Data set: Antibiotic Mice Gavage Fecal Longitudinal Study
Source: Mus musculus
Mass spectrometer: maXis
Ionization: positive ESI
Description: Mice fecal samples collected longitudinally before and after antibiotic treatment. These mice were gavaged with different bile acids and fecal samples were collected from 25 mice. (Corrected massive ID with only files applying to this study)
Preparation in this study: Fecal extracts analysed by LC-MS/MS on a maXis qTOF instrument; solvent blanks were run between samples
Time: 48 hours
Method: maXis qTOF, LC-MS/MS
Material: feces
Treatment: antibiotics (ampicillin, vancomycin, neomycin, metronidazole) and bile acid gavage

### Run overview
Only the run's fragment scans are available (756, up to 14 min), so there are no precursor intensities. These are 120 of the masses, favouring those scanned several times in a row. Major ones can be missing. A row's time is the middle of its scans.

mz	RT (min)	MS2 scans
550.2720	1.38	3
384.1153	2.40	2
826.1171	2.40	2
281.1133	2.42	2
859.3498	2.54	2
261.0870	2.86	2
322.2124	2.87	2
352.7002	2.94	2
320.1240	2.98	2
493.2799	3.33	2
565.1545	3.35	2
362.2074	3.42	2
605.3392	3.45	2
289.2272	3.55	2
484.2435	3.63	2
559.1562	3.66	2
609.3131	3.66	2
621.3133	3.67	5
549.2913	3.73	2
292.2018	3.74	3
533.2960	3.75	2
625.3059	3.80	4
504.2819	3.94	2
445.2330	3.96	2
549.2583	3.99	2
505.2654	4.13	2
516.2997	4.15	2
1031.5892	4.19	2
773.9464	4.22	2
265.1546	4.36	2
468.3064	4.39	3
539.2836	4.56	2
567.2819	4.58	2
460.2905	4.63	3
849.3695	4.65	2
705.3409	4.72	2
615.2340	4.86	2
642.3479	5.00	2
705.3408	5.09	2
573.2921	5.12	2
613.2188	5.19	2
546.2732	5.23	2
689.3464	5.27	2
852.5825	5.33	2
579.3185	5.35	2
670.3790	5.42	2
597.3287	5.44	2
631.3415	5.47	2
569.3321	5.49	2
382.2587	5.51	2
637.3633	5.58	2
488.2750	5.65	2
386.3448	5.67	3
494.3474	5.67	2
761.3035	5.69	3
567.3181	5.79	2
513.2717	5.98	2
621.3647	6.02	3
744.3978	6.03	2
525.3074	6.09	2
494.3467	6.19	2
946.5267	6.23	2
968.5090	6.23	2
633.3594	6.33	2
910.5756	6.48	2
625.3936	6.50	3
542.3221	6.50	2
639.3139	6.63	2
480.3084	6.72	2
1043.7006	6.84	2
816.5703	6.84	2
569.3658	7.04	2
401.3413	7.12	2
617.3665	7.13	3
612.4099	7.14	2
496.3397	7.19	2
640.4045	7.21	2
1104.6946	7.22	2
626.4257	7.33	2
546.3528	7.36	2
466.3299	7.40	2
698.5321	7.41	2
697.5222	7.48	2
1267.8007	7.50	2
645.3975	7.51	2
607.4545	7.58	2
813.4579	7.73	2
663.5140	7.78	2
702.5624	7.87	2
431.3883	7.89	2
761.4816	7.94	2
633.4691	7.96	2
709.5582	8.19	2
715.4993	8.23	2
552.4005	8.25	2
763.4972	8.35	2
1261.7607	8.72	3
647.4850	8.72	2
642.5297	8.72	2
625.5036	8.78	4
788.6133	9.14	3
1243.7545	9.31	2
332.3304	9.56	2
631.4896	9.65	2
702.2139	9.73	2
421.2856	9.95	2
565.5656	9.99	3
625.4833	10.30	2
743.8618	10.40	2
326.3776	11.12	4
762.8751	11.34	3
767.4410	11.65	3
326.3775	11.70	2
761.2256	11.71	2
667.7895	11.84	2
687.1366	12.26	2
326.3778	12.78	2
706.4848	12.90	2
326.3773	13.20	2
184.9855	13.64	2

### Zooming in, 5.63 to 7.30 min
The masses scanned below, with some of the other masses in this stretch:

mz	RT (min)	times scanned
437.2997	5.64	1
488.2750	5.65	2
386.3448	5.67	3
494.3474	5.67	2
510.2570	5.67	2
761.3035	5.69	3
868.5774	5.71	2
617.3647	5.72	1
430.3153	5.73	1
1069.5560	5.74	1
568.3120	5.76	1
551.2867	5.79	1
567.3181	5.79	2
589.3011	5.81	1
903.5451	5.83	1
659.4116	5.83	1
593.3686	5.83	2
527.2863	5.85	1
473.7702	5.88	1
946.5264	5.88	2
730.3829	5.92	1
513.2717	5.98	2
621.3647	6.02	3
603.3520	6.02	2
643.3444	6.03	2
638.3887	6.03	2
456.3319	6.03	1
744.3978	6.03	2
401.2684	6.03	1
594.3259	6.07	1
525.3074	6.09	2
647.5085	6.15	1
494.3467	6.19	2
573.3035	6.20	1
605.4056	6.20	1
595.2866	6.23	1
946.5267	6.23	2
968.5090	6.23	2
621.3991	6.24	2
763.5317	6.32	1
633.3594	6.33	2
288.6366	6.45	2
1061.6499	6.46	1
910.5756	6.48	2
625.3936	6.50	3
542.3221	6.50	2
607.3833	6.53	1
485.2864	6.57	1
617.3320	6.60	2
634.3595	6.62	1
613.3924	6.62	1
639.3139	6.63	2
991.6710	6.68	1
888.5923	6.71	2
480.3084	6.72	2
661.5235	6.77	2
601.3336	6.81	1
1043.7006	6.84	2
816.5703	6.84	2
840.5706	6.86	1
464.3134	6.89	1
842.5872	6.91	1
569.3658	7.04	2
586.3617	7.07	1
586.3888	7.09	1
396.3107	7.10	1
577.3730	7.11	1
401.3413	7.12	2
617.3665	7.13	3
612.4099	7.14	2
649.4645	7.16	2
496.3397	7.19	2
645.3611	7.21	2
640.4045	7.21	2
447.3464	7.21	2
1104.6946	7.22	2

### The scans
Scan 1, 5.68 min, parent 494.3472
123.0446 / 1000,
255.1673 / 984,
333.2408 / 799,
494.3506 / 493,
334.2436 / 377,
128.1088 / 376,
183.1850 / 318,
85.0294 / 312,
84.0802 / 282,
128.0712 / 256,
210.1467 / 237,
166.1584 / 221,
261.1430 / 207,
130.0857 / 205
Fragment formulas: 333.2408 C21H33O3+, 123.0446 C7H7O2+, 84.0802 C5H10N+. Ion formula probably C28H48NO6+.

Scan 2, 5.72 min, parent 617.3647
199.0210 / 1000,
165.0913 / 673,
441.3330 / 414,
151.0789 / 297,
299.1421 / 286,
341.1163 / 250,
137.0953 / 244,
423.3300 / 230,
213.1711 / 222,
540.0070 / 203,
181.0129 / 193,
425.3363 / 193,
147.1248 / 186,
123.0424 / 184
Neutral losses: C6H8O6 to 441.3330. Low-mass fragments fit 147.1248 C5H15N4O+.

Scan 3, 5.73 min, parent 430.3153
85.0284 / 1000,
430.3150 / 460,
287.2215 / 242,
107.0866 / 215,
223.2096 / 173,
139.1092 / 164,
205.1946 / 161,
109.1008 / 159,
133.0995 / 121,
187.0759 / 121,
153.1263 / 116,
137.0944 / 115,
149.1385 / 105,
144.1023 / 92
Level 3: CAR 16:1;O2 | C23H43NO6 | [M+H]+.

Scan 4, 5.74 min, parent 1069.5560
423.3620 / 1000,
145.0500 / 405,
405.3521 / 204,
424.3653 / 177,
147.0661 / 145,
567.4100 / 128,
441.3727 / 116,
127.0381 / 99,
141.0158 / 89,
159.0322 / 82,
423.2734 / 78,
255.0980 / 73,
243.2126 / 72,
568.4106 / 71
[M+H]+ of C54H84O21; probably Soyasaponin bg, CC1=C(O)C(=O)CC(OC2CC(C)(C)CC3C4=CCC5C6(C)CCC(OC7OC(C(=O)O)C(O)C(O)C7OC7OC(CO)C(O)C(O)C7OC7OC(C)C(O)C(O)C7O)C(C)(CO)C6CCC5(C)C4(C)CCC23C)O1 or a near isomer. A better scan would help confirm this.

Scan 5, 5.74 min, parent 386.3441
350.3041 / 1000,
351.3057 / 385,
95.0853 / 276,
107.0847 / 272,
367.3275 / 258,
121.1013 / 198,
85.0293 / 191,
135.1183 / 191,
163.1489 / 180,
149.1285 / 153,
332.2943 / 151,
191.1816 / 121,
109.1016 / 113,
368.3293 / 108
Low-mass fragments fit 163.1489 C12H19+, 149.1285 C6H17N2O2+, 121.1013 C9H13+, 107.0847 C8H11+, 95.0853 C7H11+.

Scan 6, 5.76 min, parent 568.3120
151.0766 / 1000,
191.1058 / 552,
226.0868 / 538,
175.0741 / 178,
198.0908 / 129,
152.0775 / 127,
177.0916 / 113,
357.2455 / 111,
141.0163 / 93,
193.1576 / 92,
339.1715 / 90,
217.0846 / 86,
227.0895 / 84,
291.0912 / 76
Ion formula C29H46NO10+; adduct and structure open. A better scan would help confirm this.

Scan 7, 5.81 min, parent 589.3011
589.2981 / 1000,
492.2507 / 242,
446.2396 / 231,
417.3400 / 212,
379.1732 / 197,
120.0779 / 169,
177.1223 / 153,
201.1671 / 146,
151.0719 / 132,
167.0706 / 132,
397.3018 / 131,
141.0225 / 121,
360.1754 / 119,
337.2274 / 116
No annotation.

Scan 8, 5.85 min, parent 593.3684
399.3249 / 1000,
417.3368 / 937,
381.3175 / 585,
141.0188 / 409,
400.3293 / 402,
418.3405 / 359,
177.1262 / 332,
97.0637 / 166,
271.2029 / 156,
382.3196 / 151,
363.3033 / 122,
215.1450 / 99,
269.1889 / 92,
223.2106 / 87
Ion formula C33H53O9+; adduct and structure open. A better scan would help confirm this.

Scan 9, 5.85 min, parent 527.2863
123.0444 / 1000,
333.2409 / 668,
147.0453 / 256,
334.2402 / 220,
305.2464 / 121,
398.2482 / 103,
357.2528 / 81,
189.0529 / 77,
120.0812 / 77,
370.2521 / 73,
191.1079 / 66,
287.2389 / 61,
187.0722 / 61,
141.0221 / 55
Low-mass fragments fit 123.0444 C7H7O2+, 120.0812 C8H10N+.

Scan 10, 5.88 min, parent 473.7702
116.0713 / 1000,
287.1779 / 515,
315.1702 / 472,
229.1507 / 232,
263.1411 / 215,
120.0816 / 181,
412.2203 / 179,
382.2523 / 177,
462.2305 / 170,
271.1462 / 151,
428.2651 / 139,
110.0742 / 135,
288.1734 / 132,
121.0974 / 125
Low-mass fragments fit 120.0816 C8H10N+, 116.0713 C5H10NO2+.

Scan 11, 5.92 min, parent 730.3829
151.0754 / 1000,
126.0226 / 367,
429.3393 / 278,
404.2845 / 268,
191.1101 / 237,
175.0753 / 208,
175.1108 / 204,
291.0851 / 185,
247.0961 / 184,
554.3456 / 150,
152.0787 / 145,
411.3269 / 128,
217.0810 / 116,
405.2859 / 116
Fragment formulas: 429.3393 C25H49O3S+, 404.2845 C21H42NO4S+, 191.1101 C9H19O2S+, 175.0753 C11H11O2+, 151.0754 C9H11O2+, 126.0226 C2H8NO3S+. Ion formula probably C36H60NO12S+.
Ranked candidates for C36H59NO12S [M+H]+: Cc1c(OC2OC(C(=O)O)C(O)C(O)C2O)cc2c(c1C)OC(C)(CCCC(C)CCCC(C)CCCC(C)C(=O)NCCS(=O)(=O)O)CC2 (in silico): 17% | something else: 83%

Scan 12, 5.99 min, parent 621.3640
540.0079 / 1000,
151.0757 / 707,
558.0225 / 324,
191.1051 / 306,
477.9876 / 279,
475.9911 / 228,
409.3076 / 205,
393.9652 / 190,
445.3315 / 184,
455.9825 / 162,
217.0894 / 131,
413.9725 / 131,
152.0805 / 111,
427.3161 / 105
Peaks explained: 445.3315 C28H45O4+, 151.0757 C9H11O2+. Ion formula C34H53O10+; adduct and structure open. Much of the strong signal is not assigned to this ion.

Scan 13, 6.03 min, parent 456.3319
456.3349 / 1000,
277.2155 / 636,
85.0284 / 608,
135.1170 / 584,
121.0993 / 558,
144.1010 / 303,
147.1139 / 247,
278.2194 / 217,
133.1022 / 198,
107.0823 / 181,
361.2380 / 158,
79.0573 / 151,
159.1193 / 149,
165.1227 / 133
Fragment formulas: 361.2380 C22H33O4+, 277.2155 C18H29O2+, 144.1010 C7H14NO2+, 135.1170 C10H15+, 85.0284 C4H5O2+. acylcarnitine; CAR 18:2;O2; C25H45NO6; [M+H]+.

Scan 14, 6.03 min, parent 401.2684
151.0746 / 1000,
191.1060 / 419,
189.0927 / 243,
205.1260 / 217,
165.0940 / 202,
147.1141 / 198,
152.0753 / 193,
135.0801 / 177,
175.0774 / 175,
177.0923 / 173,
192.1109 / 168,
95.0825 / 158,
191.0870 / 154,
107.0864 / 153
Ion formula C25H37O4+; adduct and structure open.
Ranked candidates for C25H36O4 [M+H]+: 11'-carboxy-gamma-tocotrienol, CC(=CCCC1(C)CCc2cc(O)c(C)c(C)c2O1)CCC=C(C)CCC(=O)O: 21% | something else: 79%

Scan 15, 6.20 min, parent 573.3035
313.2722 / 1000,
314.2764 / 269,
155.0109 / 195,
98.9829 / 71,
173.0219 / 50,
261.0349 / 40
Fragment formulas: 313.2722 C19H37O3+, 155.0109 C3H8O5P+. Probably LPI 16:0, C25H49O12P, as [M+H]+.

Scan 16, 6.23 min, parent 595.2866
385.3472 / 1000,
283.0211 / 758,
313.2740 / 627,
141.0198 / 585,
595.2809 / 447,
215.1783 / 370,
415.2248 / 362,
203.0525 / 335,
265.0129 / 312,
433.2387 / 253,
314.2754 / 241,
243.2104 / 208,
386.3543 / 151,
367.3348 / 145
Comes out with scan 15, and the two masses fit one molecule, C25H49O12P, as [M+H]+ there and [M+Na]+ here. Going by this scan only: Neutral losses: C6H12O6 to 415.2248.

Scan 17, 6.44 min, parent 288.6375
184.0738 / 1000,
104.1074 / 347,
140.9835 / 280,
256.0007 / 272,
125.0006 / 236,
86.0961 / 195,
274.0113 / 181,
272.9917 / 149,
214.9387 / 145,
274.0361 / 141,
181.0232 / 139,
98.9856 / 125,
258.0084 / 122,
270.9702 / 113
Low-mass fragments fit 86.0961 C5H12N+.

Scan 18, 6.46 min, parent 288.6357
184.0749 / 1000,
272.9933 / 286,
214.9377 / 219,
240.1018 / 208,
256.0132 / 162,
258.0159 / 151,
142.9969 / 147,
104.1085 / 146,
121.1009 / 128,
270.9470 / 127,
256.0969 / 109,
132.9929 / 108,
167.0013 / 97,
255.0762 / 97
No confident match or formula.

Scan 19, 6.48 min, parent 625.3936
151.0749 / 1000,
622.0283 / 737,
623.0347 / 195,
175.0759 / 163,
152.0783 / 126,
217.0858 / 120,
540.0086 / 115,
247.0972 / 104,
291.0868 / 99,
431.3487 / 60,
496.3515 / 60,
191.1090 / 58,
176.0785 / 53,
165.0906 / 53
Fragments: 247.0972 C14H15O4+, 217.0858 C13H13O3+, 175.0759 C11H11O2+, 151.0749 C9H11O2+. Likely formula C34H56O10 ([M+H]+, ion C34H57O10+).

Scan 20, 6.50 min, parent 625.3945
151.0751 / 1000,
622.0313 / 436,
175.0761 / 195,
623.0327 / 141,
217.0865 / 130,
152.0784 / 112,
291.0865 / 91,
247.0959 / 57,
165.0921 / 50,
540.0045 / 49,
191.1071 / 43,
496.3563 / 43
Assigned ions: 175.0761 C11H11O2+, 151.0751 C9H11O2+. Likely formula C34H56O10 ([M+H]+, ion C34H57O10+).

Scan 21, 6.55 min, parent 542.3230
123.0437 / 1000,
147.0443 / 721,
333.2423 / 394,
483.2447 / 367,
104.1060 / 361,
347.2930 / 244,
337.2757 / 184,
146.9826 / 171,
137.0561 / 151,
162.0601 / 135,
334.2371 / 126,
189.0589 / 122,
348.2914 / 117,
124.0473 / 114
Tentatively the lipid LPC 20:5 (C28H48NO7P, [M+H]+). A better scan would help confirm this.

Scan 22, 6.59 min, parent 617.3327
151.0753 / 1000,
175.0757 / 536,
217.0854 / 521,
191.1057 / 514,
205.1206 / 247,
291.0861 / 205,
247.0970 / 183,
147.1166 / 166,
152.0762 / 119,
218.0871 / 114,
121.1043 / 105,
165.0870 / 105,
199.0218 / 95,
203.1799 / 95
Assigned product ions: 217.0854 C13H13O3+, 175.0757 C11H11O2+, 151.0753 C9H11O2+. Ion formula probably C34H49O10+.

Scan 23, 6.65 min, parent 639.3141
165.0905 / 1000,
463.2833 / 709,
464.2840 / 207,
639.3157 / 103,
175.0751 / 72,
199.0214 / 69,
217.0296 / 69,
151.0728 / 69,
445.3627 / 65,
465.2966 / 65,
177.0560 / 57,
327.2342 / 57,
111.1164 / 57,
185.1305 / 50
Assigned product ions: 175.0751 C11H11O2+, 165.0905 C10H13O2+. Ion formula probably C34H48NaO10+.

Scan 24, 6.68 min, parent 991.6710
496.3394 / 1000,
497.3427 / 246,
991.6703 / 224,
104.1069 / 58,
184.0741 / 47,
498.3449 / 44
Ion formula probably C48H101N2O14P2+.

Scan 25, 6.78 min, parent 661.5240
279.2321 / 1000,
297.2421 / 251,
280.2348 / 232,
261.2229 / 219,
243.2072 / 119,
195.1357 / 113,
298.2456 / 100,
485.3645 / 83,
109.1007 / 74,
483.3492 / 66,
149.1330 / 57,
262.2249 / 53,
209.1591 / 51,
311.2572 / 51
Low-mass fragments fit 149.1330 C11H17+, 109.1007 C8H13+.

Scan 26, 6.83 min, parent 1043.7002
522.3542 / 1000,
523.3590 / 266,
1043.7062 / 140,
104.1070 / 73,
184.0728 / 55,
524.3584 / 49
Fragments: 184.0728 C5H15NO4P+, 104.1070 C5H14NO+. Ion formula C52H105N2O14P2+; adduct and structure open. Much of the strong signal is not assigned to this ion.

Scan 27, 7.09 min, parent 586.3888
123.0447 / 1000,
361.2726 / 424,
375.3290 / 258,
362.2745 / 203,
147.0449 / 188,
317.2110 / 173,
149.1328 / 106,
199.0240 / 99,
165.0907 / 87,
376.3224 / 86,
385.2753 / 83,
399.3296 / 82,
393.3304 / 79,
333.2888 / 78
Low-mass fragments fit 149.1328 C11H17+, 123.0447 C7H7O2+.

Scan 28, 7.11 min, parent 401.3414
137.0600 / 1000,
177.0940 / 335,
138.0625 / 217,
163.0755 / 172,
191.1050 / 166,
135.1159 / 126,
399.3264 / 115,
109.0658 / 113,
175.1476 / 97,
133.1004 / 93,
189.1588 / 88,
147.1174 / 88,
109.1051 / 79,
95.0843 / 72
Assigned ions: 163.0755 C10H11O2+, 137.0600 C8H9O2+, 135.1159 C10H15+. Likely formula C27H44O2 ([M+H]+, ion C27H45O2+).
Ranked candidates for C27H44O2 [M+H]+: 2,8-dimethyl-2-(4,8,12-trimethyltridecyl)chromen-6-ol, Cc1cc(O)cc2c1OC(C)(CCCC(C)CCCC(C)CCCC(C)C)C=C2: 22% | CC(=CCCC(C)CCCC1(C)CCc2cc(O)cc(C)c2O1)CCCC(C)C: 14% | CC(C)=CCCC(C)CCCC(C)CCCC1(C)CCc2cc(O)cc(C)c2O1: 12% | CC(=CCCC1(C)CCc2cc(O)cc(C)c2O1)CCCC(C)CCCC(C)C: 8% | Cc1cc(O)cc2c1OC(C)(C=CCC(C)CCCC(C)CCCC(C)C)CC2: 4% | something else: 40%

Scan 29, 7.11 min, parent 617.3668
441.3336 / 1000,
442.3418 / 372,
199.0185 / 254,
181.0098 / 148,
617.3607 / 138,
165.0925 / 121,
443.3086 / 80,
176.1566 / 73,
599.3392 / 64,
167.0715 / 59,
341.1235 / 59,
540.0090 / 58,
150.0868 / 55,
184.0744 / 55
Fragment formulas: 441.3336 C27H46NaO3+, 341.1235 C16H21O8+, 181.0098 C6H6NaO5+. Ion formula probably C33H54NaO9+.

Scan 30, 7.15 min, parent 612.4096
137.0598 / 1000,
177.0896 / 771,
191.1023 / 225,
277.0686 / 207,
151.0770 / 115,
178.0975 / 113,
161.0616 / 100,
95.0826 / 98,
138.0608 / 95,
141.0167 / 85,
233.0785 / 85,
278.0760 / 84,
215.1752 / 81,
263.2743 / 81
Ion formula C33H58NO9+; adduct and structure open. A better scan would help confirm this.

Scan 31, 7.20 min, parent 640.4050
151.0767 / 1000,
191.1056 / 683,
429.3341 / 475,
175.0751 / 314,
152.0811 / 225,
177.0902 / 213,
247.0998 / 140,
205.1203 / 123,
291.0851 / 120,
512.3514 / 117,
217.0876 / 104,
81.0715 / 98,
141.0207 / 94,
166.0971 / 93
Peaks explained: 429.3341 C28H45O3+, 191.1056 C12H15O2+. Ion formula probably C34H58NO10+.
Ranked candidates for C34H54O10 [M+NH4]+: Cc1c(OC2OC(C(=O)O)C(O)C(O)C2O)cc2c(c1C)OC(C)(CCCC(C)CCCC(C)CCCC(C)C(=O)O)CC2 (in silico): 7% | Cc1c(O)cc2c(c1C)OC(C)(CCCC(C)CCCC(C)CCCC(C)C(=O)OC1OC(C(=O)O)C(O)C(O)C1O)CC2 (in silico): 3% | something else: 90%

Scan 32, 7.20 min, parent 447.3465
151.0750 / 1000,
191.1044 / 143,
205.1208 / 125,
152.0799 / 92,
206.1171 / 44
Ion formula C28H47O4+; adduct and structure open. A better scan would help confirm this.
Ranked candidates for C28H46O4 [M+H]+: 13'-Carboxy-gamma-tocopherol, Cc1c(O)cc2c(c1C)OC(C)(CCCC(C)CCCC(C)CCCC(C)C(=O)O)CC2: 11% | something else: 89%

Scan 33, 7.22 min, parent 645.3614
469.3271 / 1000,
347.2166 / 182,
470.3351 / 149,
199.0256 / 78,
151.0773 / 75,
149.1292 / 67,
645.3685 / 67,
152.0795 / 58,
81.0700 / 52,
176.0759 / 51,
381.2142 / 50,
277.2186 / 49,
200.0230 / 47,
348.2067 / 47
Likely formula C34H54O10 ([M+Na]+, ion C34H54NaO10+). A better scan would help confirm this.

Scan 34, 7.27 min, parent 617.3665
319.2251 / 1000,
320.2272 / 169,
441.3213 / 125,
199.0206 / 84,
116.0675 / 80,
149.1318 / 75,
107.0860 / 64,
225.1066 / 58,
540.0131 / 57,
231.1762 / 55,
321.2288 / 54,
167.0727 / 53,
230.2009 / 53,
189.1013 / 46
Ion formula probably C33H54NaO9+. A better scan would help confirm this.

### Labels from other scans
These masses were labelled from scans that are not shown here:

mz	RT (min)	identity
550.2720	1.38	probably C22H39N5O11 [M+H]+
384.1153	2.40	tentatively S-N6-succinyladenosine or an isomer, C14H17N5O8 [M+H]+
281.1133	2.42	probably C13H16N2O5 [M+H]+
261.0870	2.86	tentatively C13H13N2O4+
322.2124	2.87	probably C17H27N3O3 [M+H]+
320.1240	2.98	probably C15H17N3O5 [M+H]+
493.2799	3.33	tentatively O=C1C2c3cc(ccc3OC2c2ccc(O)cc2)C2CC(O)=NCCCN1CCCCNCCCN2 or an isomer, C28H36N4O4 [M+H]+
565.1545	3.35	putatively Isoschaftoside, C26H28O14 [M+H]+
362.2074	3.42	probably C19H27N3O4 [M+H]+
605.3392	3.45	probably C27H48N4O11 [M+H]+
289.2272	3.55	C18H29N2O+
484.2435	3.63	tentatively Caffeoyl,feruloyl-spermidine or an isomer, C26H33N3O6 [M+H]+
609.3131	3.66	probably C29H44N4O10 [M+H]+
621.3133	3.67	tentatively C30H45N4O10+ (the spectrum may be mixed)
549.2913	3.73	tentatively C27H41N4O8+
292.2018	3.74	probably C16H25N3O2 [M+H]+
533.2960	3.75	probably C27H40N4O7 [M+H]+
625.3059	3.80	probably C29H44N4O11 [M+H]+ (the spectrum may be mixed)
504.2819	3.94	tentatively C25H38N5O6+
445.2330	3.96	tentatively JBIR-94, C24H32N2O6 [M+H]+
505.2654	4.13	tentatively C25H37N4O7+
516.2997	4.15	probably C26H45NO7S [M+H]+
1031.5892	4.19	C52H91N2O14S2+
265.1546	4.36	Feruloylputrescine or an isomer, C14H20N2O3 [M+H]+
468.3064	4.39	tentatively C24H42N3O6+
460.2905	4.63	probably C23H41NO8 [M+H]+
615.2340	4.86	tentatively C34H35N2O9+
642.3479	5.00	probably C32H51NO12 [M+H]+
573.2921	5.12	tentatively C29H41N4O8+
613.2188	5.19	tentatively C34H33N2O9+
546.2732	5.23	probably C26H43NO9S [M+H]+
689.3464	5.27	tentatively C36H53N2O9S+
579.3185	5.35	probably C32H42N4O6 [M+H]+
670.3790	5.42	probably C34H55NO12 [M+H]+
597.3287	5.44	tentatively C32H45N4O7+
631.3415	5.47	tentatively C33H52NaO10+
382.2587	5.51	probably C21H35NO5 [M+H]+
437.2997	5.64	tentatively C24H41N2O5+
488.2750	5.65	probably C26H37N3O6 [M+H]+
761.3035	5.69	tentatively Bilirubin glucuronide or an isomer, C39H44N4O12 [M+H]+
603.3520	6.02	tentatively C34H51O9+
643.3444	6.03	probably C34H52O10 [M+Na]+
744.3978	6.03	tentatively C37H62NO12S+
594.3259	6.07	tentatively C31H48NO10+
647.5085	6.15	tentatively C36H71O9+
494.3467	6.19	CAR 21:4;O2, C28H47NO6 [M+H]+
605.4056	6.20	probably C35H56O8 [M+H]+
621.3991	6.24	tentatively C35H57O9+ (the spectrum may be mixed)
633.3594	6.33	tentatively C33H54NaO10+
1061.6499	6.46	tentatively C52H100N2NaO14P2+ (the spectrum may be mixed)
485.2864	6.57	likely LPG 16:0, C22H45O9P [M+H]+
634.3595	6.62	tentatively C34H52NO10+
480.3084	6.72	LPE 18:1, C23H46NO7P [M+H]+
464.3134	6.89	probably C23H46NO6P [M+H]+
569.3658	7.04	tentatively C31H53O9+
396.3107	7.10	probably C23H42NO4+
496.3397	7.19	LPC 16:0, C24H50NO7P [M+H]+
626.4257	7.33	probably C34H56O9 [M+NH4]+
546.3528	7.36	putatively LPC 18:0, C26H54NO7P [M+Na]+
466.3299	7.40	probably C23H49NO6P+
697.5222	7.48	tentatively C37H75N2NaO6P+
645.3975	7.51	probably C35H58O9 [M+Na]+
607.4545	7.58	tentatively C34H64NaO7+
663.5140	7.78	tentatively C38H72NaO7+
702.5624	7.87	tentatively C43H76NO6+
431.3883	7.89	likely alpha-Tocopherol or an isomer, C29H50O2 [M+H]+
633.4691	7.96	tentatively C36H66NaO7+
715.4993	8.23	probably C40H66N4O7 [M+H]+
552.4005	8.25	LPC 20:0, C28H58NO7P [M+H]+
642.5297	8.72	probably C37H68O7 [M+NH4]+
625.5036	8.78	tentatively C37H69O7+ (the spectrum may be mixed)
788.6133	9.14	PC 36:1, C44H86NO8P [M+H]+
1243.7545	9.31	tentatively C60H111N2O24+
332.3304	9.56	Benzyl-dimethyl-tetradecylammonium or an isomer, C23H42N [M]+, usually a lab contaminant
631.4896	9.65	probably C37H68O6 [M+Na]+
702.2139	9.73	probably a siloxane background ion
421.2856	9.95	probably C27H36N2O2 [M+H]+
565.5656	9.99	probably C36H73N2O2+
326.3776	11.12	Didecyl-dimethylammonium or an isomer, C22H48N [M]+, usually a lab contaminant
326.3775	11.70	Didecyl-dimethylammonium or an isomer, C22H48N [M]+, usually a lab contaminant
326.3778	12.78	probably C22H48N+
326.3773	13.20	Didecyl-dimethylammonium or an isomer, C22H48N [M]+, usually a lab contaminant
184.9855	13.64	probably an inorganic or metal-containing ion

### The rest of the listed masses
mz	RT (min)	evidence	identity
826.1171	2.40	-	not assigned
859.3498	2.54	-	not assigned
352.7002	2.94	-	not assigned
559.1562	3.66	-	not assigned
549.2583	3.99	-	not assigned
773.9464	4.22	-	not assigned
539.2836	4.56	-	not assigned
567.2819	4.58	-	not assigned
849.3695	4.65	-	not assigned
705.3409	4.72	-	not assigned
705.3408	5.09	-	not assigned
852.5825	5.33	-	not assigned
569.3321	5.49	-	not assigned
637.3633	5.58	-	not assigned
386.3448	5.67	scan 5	not assigned
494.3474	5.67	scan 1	tentatively C28H48NO6+
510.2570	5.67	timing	probably [M+Na]+ of the molecule that gives 488.2750 (C26H37N3O6)
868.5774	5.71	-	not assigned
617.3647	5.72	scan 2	not assigned
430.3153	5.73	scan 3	CAR 16:1;O2, C23H43NO6 [M+H]+
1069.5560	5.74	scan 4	likely Soyasaponin bg or an isomer, C54H84O21 [M+H]+
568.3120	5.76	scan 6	probably C29H46NO10+
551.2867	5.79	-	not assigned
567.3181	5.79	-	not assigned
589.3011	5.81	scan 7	not assigned
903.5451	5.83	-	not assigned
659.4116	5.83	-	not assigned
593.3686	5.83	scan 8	probably C33H53O9+
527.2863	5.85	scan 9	not assigned
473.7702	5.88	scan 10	not assigned
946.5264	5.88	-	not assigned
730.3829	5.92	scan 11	tentatively C36H60NO12S+
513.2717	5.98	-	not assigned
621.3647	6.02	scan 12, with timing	probably [M+H]+ of the molecule that gives 643.3444 (C34H52O10)
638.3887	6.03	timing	probably [M+NH4]+ of the molecule that gives 643.3444 (C34H52O10)
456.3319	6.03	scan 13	CAR 18:2;O2, C25H45NO6 [M+H]+
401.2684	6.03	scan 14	C25H37O4+
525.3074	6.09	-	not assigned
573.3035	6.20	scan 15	likely LPI 16:0, C25H49O12P [M+H]+
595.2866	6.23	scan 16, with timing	probably [M+Na]+ of the molecule that gives 573.3035 (likely LPI 16:0)
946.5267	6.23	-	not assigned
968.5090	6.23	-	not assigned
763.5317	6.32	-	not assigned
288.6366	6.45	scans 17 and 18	not assigned
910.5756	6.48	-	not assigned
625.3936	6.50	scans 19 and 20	probably C34H56O10 [M+H]+
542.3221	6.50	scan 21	tentatively LPC 20:5, C28H48NO7P [M+H]+
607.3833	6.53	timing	probably [M+H-H2O]+ of the molecule that gives 625.3936 (C34H56O10)
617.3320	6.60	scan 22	tentatively C34H49O10+
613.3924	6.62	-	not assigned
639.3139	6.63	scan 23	tentatively C34H48NaO10+
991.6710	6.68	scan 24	tentatively C48H101N2O14P2+
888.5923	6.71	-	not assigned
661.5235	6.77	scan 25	not assigned
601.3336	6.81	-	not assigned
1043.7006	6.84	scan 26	probably C52H105N2O14P2+ (the spectrum may be mixed)
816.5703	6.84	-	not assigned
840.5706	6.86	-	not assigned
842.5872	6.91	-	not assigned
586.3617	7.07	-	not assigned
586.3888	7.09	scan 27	not assigned
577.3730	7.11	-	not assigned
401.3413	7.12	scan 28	probably C27H44O2 [M+H]+
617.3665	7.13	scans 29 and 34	tentatively C33H54NaO9+
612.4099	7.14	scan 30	probably C33H58NO9+
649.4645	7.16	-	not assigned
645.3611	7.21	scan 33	probably C34H54O10 [M+Na]+
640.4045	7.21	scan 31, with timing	probably [M+NH4]+ of the molecule that gives 645.3611 (C34H54O10)
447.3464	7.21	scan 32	probably C28H47O4+
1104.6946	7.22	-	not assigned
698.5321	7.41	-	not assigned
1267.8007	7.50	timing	probably [2M+Na]+ of the molecule that gives 645.3975 (C35H58O9)
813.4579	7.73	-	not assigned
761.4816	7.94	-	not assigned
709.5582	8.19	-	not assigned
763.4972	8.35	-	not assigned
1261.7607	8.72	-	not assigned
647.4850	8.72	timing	probably [M+Na]+ of the molecule that gives 642.5297 (C37H68O7)
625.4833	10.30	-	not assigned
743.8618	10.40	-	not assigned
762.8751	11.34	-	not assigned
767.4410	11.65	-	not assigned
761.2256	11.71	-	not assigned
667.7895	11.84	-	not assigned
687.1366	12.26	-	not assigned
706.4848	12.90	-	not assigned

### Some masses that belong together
- At 5.65 min, 2 masses probably come from one molecule, C26H37N3O6: 488.2750 [M+H]+ and 510.2570 [M+Na]+.
- At 6.03 min, 3 masses probably come from one molecule, C34H52O10: 643.3444 [M+Na]+, 621.3647 [M+H]+ and 638.3887 [M+NH4]+.
- At 6.20 min, 2 masses probably come from one molecule, likely LPI 16:0 (C25H49O12P): 573.3035 [M+H]+ and 595.2866 [M+Na]+.
- At 6.50 min, 2 masses probably come from one molecule, C34H56O10: 625.3936 [M+H]+ and 607.3833 [M+H-H2O]+.
- At 7.21 min, 2 masses probably come from one molecule, C34H54O10: 645.3611 [M+Na]+ and 640.4045 [M+NH4]+.
- At 7.51 min, 2 masses probably come from one molecule, C35H58O9: 645.3975 [M+Na]+ and 1267.8007 [2M+Na]+.
- At 8.72 min, 2 masses probably come from one molecule, C37H68O7: 642.5297 [M+NH4]+ and 647.4850 [M+Na]+.